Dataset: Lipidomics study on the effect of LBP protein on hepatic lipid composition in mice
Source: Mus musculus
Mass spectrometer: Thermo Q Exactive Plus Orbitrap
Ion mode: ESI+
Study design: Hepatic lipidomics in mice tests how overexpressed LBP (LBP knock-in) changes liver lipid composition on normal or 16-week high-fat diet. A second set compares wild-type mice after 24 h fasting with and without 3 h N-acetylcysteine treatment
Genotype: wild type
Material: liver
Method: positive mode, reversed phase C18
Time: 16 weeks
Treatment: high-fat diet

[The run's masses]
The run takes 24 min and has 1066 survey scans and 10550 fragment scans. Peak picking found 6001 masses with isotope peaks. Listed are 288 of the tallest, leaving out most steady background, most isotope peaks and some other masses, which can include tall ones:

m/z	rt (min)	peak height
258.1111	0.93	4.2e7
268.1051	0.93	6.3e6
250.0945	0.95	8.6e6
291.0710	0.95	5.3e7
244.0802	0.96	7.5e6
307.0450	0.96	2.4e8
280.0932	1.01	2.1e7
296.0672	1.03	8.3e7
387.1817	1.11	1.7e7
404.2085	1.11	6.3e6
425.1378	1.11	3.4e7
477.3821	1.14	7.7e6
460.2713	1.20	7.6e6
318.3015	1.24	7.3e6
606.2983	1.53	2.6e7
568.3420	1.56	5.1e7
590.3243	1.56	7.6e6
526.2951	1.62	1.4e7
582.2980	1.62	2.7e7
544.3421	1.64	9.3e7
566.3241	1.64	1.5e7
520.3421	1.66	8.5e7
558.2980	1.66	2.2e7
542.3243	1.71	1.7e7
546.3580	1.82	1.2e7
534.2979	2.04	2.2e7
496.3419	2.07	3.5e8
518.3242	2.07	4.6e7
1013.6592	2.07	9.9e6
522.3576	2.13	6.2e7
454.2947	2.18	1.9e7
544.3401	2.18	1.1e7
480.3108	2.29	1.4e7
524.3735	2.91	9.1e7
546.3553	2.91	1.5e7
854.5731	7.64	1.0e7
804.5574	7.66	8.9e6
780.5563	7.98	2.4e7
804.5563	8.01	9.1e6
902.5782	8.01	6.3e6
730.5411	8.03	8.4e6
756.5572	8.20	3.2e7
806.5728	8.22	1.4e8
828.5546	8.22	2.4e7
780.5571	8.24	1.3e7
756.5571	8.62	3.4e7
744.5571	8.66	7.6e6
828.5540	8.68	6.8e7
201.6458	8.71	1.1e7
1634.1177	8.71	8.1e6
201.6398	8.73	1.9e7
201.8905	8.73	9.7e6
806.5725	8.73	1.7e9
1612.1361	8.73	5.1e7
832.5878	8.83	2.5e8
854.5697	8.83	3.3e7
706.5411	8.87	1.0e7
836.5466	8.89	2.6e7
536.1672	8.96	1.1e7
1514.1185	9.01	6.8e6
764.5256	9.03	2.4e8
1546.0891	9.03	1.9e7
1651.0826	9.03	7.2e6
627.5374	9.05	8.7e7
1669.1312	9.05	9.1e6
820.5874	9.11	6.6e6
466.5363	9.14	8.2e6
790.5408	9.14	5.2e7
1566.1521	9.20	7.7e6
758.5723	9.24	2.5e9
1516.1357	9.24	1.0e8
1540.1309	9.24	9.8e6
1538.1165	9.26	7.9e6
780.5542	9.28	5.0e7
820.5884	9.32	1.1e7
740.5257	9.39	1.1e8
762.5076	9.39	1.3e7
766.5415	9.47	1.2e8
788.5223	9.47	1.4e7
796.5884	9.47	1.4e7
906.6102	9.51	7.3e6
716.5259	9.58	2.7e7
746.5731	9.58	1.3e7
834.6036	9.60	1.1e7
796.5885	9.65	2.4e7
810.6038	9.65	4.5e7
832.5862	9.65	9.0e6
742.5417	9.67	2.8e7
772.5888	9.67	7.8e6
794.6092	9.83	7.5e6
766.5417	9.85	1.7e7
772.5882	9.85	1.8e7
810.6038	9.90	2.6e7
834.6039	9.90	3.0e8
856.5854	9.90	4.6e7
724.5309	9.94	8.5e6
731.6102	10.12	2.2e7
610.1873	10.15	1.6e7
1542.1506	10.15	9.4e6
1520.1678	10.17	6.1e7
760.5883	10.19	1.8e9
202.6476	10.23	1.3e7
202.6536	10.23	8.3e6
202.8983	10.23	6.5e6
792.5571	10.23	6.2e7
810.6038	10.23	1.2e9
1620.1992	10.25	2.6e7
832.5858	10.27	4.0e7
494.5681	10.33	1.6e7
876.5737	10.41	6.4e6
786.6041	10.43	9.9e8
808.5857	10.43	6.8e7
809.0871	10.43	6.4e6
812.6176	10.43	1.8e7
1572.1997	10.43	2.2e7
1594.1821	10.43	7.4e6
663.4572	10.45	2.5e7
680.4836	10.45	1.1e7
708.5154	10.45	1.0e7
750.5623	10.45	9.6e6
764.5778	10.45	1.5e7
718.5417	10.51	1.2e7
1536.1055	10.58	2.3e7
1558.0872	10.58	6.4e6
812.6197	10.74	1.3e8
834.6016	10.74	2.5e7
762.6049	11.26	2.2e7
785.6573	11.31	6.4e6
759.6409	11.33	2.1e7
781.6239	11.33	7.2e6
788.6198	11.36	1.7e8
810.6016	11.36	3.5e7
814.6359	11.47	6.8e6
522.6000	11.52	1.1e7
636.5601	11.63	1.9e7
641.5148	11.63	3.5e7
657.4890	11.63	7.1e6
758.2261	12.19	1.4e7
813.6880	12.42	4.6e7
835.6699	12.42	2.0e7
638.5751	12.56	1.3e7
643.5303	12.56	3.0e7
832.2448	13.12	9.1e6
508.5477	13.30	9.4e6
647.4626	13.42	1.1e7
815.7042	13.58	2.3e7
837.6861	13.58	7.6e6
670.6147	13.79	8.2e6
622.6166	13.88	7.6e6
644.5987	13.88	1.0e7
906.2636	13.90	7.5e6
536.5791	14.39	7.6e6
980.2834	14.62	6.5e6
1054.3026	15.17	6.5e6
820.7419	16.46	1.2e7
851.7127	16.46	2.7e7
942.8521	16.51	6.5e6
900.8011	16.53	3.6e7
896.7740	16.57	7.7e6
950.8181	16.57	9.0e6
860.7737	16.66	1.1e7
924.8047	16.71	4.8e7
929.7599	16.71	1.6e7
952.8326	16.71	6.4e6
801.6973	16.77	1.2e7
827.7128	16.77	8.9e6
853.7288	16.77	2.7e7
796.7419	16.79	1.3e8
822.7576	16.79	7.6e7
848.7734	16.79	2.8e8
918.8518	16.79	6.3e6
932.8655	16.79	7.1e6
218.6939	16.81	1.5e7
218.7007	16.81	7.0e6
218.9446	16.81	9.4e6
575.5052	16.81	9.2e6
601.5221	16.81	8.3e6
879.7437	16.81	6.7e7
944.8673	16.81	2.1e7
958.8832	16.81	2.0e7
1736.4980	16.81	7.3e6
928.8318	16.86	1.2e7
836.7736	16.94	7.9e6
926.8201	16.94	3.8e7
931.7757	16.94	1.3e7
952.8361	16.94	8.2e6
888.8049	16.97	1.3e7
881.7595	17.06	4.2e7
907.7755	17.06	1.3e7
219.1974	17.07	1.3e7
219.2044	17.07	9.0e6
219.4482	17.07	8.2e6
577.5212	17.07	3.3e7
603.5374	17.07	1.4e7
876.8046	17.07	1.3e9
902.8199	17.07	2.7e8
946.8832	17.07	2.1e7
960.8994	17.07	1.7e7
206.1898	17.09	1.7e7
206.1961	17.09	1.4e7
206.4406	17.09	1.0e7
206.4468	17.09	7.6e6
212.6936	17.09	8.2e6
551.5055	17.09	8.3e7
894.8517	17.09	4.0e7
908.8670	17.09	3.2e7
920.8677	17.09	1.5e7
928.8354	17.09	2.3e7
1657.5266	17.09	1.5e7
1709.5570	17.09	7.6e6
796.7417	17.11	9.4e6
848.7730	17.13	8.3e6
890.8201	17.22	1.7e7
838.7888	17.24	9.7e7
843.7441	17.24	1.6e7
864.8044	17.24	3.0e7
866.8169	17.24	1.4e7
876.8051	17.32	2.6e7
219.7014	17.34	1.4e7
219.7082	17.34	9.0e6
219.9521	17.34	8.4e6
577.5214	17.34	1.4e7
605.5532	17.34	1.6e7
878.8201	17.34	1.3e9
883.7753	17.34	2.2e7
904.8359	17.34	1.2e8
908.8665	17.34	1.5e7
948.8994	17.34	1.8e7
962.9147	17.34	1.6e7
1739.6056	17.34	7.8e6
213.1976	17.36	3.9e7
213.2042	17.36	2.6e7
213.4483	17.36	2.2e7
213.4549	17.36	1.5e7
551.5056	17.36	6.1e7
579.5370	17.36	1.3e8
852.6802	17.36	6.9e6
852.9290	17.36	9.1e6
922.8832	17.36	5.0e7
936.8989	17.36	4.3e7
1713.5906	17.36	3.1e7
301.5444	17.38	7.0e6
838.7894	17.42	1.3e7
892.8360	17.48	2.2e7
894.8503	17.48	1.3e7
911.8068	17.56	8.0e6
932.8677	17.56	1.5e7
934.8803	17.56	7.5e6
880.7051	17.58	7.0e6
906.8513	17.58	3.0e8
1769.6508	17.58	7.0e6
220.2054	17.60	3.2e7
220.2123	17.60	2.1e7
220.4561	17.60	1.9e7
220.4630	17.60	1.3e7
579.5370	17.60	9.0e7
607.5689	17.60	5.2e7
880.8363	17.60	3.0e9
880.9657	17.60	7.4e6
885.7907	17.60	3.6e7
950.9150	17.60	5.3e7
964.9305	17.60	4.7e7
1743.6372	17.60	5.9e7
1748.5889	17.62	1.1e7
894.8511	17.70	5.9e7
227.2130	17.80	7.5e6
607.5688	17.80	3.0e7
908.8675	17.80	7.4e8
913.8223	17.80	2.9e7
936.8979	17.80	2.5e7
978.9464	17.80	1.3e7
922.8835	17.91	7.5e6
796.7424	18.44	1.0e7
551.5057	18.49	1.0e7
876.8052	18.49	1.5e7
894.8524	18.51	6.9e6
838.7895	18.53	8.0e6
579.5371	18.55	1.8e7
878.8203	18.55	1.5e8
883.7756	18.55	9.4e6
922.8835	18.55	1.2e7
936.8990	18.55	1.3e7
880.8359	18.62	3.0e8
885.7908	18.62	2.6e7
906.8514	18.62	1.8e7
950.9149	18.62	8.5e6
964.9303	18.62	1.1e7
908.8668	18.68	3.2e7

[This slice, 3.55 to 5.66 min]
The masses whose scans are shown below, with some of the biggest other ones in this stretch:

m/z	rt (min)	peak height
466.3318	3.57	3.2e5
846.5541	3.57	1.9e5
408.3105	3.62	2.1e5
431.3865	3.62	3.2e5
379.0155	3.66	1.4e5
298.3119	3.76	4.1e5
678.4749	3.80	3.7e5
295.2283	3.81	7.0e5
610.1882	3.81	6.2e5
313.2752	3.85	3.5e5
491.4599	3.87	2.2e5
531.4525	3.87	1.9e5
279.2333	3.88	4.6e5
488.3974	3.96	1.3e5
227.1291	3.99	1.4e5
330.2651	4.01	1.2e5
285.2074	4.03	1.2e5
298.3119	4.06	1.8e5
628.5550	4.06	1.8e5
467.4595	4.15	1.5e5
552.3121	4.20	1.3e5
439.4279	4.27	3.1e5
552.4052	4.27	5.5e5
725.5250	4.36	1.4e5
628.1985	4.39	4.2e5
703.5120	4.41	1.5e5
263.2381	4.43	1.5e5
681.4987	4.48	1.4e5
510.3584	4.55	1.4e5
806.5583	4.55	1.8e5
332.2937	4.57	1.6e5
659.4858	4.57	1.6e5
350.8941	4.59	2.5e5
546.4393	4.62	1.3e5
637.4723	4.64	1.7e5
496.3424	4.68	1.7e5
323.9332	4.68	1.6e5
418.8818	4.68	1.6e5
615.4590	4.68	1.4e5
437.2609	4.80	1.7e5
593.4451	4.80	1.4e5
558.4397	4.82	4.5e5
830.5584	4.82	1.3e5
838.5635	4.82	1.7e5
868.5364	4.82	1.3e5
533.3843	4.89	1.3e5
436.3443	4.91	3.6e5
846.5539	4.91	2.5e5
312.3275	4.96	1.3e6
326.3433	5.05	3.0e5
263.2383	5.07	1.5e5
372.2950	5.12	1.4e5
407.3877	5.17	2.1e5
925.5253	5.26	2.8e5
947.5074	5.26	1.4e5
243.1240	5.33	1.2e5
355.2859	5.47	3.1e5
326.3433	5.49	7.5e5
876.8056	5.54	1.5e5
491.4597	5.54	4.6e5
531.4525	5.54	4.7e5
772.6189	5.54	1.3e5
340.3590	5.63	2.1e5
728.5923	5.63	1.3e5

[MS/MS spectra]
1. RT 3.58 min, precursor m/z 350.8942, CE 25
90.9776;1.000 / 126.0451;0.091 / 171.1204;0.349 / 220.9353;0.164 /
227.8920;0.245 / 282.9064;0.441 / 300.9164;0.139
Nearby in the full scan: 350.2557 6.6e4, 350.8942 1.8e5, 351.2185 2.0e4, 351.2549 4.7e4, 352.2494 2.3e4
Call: Reads as inorganic or metal-containing ion. Confidence 0.80.

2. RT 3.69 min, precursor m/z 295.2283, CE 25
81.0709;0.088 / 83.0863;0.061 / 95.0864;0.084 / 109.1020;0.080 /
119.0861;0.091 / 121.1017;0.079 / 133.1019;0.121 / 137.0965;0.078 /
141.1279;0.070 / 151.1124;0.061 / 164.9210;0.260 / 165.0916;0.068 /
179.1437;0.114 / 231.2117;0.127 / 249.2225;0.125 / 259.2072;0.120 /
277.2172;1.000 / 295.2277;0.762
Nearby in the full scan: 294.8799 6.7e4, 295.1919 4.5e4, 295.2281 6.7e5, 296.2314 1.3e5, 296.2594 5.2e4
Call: Ion formula C18H31O3+; adduct and structure open.

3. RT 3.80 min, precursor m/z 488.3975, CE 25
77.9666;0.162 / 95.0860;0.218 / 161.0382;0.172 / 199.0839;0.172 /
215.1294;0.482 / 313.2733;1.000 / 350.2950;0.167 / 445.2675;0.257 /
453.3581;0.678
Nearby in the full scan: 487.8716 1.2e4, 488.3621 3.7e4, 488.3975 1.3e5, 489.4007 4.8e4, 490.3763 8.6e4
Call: Ion formula C27H54NO6+; adduct and structure open. A better scan would help confirm this.

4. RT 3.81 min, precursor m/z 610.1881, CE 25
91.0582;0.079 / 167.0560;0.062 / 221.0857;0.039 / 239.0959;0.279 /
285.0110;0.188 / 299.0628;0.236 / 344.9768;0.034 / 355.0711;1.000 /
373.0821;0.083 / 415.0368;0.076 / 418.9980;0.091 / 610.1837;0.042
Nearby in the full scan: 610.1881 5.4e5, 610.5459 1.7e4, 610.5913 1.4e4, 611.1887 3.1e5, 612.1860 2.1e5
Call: Reads as siloxane background ion. Confidence 0.95.

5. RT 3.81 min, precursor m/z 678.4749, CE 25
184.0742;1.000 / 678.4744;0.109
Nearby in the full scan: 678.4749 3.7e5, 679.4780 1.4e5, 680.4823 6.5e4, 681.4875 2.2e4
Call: Ion formula C35H69NO9P+; adduct and structure open. Confidence 0.98. Class: Glycerophospholipids.
Assigned peaks:
- m/z 184.0742 C5H15NO4P+
- m/z 678.4744 precursor

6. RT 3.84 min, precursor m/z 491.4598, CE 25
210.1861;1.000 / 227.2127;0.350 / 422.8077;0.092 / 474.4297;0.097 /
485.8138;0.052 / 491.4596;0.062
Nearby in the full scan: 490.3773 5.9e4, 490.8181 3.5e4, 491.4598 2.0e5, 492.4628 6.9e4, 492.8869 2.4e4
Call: C31H59N2O2+; most likely C31H58N2O2 as [M+H]+. No structure assigned. Confidence 0.73.
Assigned peaks:
- m/z 210.1861 C13H24NO+
- m/z 227.2127 C13H27N2O+
- m/z 491.4596 precursor

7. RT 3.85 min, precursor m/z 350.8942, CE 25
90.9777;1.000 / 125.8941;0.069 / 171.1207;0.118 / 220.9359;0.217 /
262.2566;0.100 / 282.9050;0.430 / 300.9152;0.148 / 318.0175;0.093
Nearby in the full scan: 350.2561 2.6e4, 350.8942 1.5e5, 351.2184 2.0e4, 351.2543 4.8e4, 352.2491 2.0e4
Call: Reads as inorganic or metal-containing ion. Confidence 0.80.

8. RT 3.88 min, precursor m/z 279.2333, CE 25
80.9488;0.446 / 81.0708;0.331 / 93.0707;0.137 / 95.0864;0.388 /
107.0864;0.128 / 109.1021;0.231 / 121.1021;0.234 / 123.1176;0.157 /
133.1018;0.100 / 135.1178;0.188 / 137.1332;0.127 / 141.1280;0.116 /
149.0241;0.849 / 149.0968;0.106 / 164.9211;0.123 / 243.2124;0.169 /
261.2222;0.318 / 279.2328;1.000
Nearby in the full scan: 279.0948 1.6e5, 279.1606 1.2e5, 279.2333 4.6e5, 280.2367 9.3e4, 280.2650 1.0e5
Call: Ion formula C18H31O2+; adduct and structure open. Confidence 1.00. Class: Fatty Acyls. The spectrum may be mixed.
Assigned peaks:
- m/z 81.0708 C6H9+
- m/z 93.0707 C7H9+
- m/z 95.0864 C7H11+
- m/z 107.0864 C8H11+
- m/z 109.1021 C8H13+
- m/z 121.1021 C9H13+
- m/z 123.1176 C9H15+
- m/z 133.1018 C10H13+
- m/z 135.1178 C10H15+
- m/z 137.1332 C10H17+
- m/z 141.1280 C9H17O+
- m/z 149.0968 C10H13O+
- m/z 243.2124 C18H27+ (2 H2O lost)
- m/z 279.2328 precursor

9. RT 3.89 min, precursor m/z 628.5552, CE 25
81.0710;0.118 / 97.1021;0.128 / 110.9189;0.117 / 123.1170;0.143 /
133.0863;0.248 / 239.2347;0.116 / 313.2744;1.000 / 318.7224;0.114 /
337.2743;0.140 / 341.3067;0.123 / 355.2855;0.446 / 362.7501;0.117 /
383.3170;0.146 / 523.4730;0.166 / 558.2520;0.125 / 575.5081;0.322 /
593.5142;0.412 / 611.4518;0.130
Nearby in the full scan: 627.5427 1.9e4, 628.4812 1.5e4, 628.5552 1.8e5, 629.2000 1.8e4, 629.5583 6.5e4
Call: Ion formula C37H74NO6+; adduct and structure open. A better scan would help confirm this.

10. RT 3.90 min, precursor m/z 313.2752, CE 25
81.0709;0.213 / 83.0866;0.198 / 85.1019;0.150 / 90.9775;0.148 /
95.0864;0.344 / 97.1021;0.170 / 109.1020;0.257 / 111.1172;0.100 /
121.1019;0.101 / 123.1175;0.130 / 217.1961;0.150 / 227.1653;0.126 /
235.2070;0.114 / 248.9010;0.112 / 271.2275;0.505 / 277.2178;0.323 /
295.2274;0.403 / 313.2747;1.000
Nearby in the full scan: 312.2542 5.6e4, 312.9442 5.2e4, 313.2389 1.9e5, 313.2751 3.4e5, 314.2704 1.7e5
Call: Ion formula C19H37O3+; adduct and structure open. Possibly formed in the source. Confidence 0.99. The spectrum may be mixed.
Assigned peaks:
- m/z 81.0709 C6H9+
- m/z 83.0866 C6H11+
- m/z 85.1019 C6H13+
- m/z 95.0864 C7H11+
- m/z 97.1021 C7H13+
- m/z 109.1020 C8H13+
- m/z 111.1172 C8H15+
- m/z 121.1019 C9H13+
- m/z 123.1175 C9H15+
- m/z 217.1961 C16H25+
- m/z 227.1653 C13H23O3+ (C6H14 lost)
- m/z 235.2070 C16H27O+
- m/z 313.2747 precursor

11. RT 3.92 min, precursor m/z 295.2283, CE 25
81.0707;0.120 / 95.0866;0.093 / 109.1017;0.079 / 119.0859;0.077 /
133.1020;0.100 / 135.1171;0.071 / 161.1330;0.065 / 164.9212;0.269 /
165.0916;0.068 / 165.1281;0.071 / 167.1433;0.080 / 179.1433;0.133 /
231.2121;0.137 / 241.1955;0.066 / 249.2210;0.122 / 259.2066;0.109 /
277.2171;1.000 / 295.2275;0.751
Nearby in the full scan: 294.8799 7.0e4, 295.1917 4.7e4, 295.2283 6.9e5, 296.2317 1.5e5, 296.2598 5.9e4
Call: Ion formula C18H31O3+; adduct and structure open.

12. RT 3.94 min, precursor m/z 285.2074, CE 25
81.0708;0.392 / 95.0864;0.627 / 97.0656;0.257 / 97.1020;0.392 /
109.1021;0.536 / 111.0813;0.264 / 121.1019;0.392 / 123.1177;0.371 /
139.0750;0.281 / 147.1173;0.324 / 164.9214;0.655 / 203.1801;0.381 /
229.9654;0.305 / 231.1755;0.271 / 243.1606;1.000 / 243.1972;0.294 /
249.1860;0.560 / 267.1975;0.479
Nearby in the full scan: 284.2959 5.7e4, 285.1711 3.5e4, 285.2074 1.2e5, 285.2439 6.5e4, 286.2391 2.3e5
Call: Ion formula C16H29O4+; adduct and structure open. Confidence 0.98.
Assigned peaks:
- m/z 81.0708 C6H9+
- m/z 95.0864 C7H11+
- m/z 97.0656 C6H9O+
- m/z 97.1020 C7H13+
- m/z 109.1021 C8H13+
- m/z 111.0813 C7H11O+
- m/z 121.1019 C9H13+
- m/z 123.1177 C9H15+
- m/z 147.1173 C11H15+
- m/z 203.1801 C15H23+
- m/z 231.1755 C16H23O+ (3 H2O lost)
- m/z 243.1606 C13H23O4+ (C3H6 lost)
- m/z 243.1972 C14H27O3+ (C2H2O lost)
- m/z 249.1860 C16H25O2+ (2 H2O lost)
- m/z 267.1975 C16H27O3+ (H2O lost)

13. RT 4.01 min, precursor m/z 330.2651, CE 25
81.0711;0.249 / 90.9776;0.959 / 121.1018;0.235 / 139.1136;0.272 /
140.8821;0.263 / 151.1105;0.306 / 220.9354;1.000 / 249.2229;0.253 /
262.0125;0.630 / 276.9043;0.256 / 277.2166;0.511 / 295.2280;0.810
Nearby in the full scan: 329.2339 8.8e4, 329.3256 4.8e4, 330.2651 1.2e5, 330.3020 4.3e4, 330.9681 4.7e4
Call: Ion formula probably C18H36NO4+. The spectrum may be mixed.

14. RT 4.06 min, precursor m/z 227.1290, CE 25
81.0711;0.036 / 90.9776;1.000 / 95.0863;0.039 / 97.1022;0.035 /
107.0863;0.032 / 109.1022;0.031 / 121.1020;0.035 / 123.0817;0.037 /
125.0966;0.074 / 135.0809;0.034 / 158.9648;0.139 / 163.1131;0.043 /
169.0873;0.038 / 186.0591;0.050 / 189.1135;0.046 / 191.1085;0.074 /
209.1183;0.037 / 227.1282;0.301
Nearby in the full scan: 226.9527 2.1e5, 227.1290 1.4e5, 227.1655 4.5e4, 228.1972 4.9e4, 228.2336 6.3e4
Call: Ion formula probably C12H19O4+. Possibly formed in the source. Much of the strong signal is not assigned to this ion. The spectrum may be mixed.

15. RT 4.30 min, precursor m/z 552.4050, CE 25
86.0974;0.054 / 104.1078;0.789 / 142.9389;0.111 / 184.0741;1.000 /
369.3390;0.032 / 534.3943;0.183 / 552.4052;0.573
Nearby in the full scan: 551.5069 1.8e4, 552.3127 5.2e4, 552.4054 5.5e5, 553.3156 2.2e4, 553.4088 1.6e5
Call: Lipid: LPC 20:0 (C28H58NO7P, [M+H]+).
Assigned peaks:
- m/z 86.0974 C5H12N+
- m/z 104.1078 C5H14NO+
- m/z 184.0741 C5H15NO4P+
- m/z 534.3943 C28H57NO6P+ (H2O lost)
- m/z 552.4052 precursor

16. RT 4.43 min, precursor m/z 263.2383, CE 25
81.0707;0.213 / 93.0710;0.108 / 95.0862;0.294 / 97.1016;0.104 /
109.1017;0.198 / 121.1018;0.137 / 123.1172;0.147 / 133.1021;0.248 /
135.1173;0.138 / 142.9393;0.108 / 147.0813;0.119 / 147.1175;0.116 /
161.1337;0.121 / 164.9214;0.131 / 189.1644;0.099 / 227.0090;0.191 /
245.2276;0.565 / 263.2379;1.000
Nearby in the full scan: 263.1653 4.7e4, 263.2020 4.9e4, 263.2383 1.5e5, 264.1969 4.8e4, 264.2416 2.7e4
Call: Ion formula C18H31O+; adduct and structure open. Confidence 1.00. Class: Fatty Acyls.
Assigned peaks:
- m/z 81.0707 C6H9+
- m/z 93.0710 C7H9+
- m/z 95.0862 C7H11+
- m/z 97.1016 C7H13+
- m/z 109.1017 C8H13+
- m/z 121.1018 C9H13+
- m/z 123.1172 C9H15+
- m/z 133.1021 C10H13+
- m/z 135.1173 C10H15+
- m/z 147.1175 C11H15+
- m/z 161.1337 C12H17+
- m/z 189.1644 C14H21+ (C4H10O lost)
- m/z 245.2276 C18H29+ (H2O lost)
- m/z 263.2379 precursor

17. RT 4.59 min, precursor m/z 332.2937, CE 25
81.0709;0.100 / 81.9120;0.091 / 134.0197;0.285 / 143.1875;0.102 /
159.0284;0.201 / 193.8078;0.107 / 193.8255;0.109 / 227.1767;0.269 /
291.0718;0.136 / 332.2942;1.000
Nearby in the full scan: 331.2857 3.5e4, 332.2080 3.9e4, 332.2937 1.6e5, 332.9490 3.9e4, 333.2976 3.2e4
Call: Ion formula C20H39NNaO+; adduct and structure open. Another ion of the same compound would help confirm this.

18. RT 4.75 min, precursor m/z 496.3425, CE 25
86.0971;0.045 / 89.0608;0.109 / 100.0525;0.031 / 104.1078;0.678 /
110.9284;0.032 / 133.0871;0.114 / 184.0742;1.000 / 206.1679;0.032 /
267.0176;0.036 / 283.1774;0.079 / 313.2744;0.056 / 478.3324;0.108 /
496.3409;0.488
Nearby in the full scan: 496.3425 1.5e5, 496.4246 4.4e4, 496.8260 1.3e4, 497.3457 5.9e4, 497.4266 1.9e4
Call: lysophosphatidylcholine; LPC 16:0; C24H50NO7P; [M+H]+. The spectrum gives chain length, not branching or attachment site.
Assigned peaks:
- m/z 86.0971 C5H12N+
- m/z 104.1078 C5H14NO+
- m/z 184.0742 C5H15NO4P+
- m/z 478.3324 C24H49NO6P+ (H2O lost)
- m/z 496.3409 precursor

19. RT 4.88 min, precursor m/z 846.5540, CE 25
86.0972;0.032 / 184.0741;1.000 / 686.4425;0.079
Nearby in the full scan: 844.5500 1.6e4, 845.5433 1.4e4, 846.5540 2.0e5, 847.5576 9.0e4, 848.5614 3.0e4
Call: Ion formula probably C44H81NO12P+. Confidence 0.81.
Assigned peaks:
- m/z 184.0741 C5H15NO4P+

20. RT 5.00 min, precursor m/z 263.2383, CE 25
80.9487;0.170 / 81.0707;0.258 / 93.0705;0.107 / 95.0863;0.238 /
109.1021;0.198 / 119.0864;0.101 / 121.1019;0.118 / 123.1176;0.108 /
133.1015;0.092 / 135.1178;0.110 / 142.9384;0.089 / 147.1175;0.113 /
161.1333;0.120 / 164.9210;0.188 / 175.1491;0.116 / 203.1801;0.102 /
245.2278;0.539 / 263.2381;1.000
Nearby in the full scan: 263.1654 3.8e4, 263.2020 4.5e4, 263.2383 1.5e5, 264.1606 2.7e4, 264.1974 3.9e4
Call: Ion formula C18H31O+; adduct and structure open. Confidence 1.00. Class: Fatty Acyls.
Assigned peaks:
- m/z 81.0707 C6H9+
- m/z 93.0705 C7H9+
- m/z 95.0863 C7H11+
- m/z 109.1021 C8H13+
- m/z 119.0864 C9H11+
- m/z 121.1019 C9H13+
- m/z 123.1176 C9H15+
- m/z 133.1015 C10H13+
- m/z 135.1178 C10H15+
- m/z 147.1175 C11H15+
- m/z 161.1333 C12H17+
- m/z 175.1491 C13H19+ (C5H12O lost)
- m/z 203.1801 C15H23+ (C3H8O lost)
- m/z 245.2278 C18H29+ (H2O lost)
- m/z 263.2381 precursor

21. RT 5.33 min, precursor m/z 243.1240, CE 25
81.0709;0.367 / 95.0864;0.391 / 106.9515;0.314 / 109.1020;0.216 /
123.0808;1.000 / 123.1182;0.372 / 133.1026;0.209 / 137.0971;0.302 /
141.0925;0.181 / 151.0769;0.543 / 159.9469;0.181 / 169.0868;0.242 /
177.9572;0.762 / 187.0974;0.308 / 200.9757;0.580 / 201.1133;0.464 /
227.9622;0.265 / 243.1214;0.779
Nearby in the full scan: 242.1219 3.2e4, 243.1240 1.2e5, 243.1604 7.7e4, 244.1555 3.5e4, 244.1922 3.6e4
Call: Neutral losses: C2H2O to 201.1133, C6H10O5 to 81.0709. Low-mass fragments fit 151.0769 C9H11O2+, 141.0925 C8H13O2+, 137.0971 C9H13O+, 133.1026 C10H13+, 123.1182 C9H15+, 109.1020 C8H13+, 95.0864 C7H11+, 81.0709 C6H9+. No formula scored well. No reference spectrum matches. The spectrum may be mixed.

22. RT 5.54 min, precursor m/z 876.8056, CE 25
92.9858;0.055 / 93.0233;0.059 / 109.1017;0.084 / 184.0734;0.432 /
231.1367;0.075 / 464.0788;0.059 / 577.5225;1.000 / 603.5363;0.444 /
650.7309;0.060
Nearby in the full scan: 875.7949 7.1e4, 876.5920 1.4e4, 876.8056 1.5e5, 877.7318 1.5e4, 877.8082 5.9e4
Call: triacylglycerol; TG 52:2; C55H102O6; [M+NH4]+.
Assigned peaks:
- m/z 109.1017 C8H13+
- m/z 577.5225 C37H69O4+

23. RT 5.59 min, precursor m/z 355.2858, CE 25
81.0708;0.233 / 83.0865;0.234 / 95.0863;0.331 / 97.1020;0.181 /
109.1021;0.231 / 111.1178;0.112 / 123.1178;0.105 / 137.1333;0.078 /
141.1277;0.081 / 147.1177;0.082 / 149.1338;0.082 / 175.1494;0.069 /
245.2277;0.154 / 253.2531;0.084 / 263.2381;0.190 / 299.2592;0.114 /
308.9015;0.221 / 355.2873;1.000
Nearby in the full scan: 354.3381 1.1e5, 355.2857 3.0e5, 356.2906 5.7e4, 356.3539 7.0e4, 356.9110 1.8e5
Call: Ion formula C21H39O4+; adduct and structure open. Possibly formed in the source. Confidence 1.00.
Assigned peaks:
- m/z 81.0708 C6H9+
- m/z 83.0865 C6H11+
- m/z 95.0863 C7H11+
- m/z 97.1020 C7H13+
- m/z 109.1021 C8H13+
- m/z 111.1178 C8H15+
- m/z 123.1178 C9H15+
- m/z 137.1333 C10H17+
- m/z 141.1277 C9H17O+
- m/z 147.1177 C11H15+
- m/z 149.1338 C11H17+
- m/z 175.1494 C13H19+
- m/z 245.2277 C18H29+
- m/z 263.2381 C18H31O+ (C3H8O3 lost)
- m/z 299.2592 C18H35O3+ (C3H4O lost)
- m/z 355.2873 precursor

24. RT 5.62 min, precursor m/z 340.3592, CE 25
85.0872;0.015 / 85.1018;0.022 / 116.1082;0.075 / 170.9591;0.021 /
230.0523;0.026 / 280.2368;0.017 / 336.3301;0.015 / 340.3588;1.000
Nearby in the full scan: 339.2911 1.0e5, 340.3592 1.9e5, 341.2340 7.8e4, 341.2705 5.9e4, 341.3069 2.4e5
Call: Ion formula probably C22H46NO+. Confidence 0.84.
Candidates, with the chance of each:
- Docosanamide, CCCCCCCCCCCCCCCCCCCCCC(N)=O as [M+H]+ (0.16)
- 4-ethyl-4-hexadecylmorpholin-4-ium, CCCCCCCCCCCCCCCC[N+]1(CC)CCOCC1 as [M]+ (0.07)
- N-hexadecylhexanamide, CCCCCCCCCCCCCCCCNC(=O)CCCCC as [M+H]+ (0.07)
- other (0.70)
Assigned peaks:
- m/z 85.1018 C6H13+
- m/z 116.1082 C6H14NO+
- m/z 340.3588 precursor

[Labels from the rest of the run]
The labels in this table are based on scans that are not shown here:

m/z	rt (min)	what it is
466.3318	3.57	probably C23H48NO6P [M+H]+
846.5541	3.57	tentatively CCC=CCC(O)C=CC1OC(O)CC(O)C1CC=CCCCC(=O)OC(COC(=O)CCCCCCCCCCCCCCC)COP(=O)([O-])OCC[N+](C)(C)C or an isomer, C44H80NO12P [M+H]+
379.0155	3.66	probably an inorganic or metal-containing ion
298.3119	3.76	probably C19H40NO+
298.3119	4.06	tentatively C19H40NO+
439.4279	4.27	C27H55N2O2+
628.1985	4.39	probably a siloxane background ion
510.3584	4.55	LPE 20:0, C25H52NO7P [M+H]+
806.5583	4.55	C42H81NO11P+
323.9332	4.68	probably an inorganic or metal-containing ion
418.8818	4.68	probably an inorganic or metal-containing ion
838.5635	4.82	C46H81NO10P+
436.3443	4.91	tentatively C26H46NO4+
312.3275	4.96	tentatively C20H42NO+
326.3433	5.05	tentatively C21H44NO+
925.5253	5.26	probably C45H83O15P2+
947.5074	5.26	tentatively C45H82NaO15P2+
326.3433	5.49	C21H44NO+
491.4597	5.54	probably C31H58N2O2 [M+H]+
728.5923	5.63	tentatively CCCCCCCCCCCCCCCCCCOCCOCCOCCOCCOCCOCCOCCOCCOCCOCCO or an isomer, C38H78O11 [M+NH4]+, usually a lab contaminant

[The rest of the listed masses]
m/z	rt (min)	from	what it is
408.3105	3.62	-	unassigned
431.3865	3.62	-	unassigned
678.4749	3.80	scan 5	C35H69NO9P+
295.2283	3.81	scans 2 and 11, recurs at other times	probably C18H31O3+ (perhaps background, or a peak's tail)
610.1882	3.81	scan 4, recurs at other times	probably a siloxane background ion (perhaps background, or a peak's tail)
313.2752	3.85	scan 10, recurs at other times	C19H37O3+ (the spectrum may be mixed) (perhaps background, or a peak's tail)
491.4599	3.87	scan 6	probably C31H58N2O2 [M+H]+
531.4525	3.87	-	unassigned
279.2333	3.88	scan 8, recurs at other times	C18H31O2+ (the spectrum may be mixed) (perhaps background, or a peak's tail)
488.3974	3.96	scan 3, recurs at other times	probably C27H54NO6+ (perhaps background, or a peak's tail)
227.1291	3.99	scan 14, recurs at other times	tentatively C12H19O4+ (the spectrum may be mixed) (perhaps background, or a peak's tail)
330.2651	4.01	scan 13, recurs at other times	tentatively C18H36NO4+ (the spectrum may be mixed) (perhaps background, or a peak's tail)
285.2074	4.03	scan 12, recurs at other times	C16H29O4+ (perhaps background, or a peak's tail)
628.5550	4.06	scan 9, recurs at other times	probably C37H74NO6+ (perhaps background, or a peak's tail)
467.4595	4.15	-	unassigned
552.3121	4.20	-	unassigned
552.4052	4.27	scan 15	LPC 20:0, C28H58NO7P [M+H]+
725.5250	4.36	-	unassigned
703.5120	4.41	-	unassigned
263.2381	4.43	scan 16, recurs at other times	C18H31O+ (perhaps background, or a peak's tail)
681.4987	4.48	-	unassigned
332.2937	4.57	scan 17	probably C20H39NNaO+
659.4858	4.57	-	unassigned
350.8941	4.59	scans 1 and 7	probably an inorganic or metal-containing ion
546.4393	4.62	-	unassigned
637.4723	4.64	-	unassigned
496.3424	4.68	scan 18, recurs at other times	LPC 16:0, C24H50NO7P [M+H]+ (perhaps background, or a peak's tail)
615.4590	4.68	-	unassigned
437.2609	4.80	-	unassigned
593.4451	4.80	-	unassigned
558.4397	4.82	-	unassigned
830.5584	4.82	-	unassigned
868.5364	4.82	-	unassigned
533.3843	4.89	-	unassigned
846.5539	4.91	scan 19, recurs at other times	tentatively C44H81NO12P+ (perhaps background, or a peak's tail)
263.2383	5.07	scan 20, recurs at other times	C18H31O+ (perhaps background, or a peak's tail)
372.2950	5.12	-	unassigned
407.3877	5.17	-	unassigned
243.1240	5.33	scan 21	unassigned
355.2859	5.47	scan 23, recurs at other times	C21H39O4+ (perhaps background, or a peak's tail)
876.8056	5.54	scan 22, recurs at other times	TG 52:2, C55H102O6 [M+NH4]+ (perhaps background, or a peak's tail)
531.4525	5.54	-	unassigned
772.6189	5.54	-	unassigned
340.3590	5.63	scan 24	tentatively C22H46NO+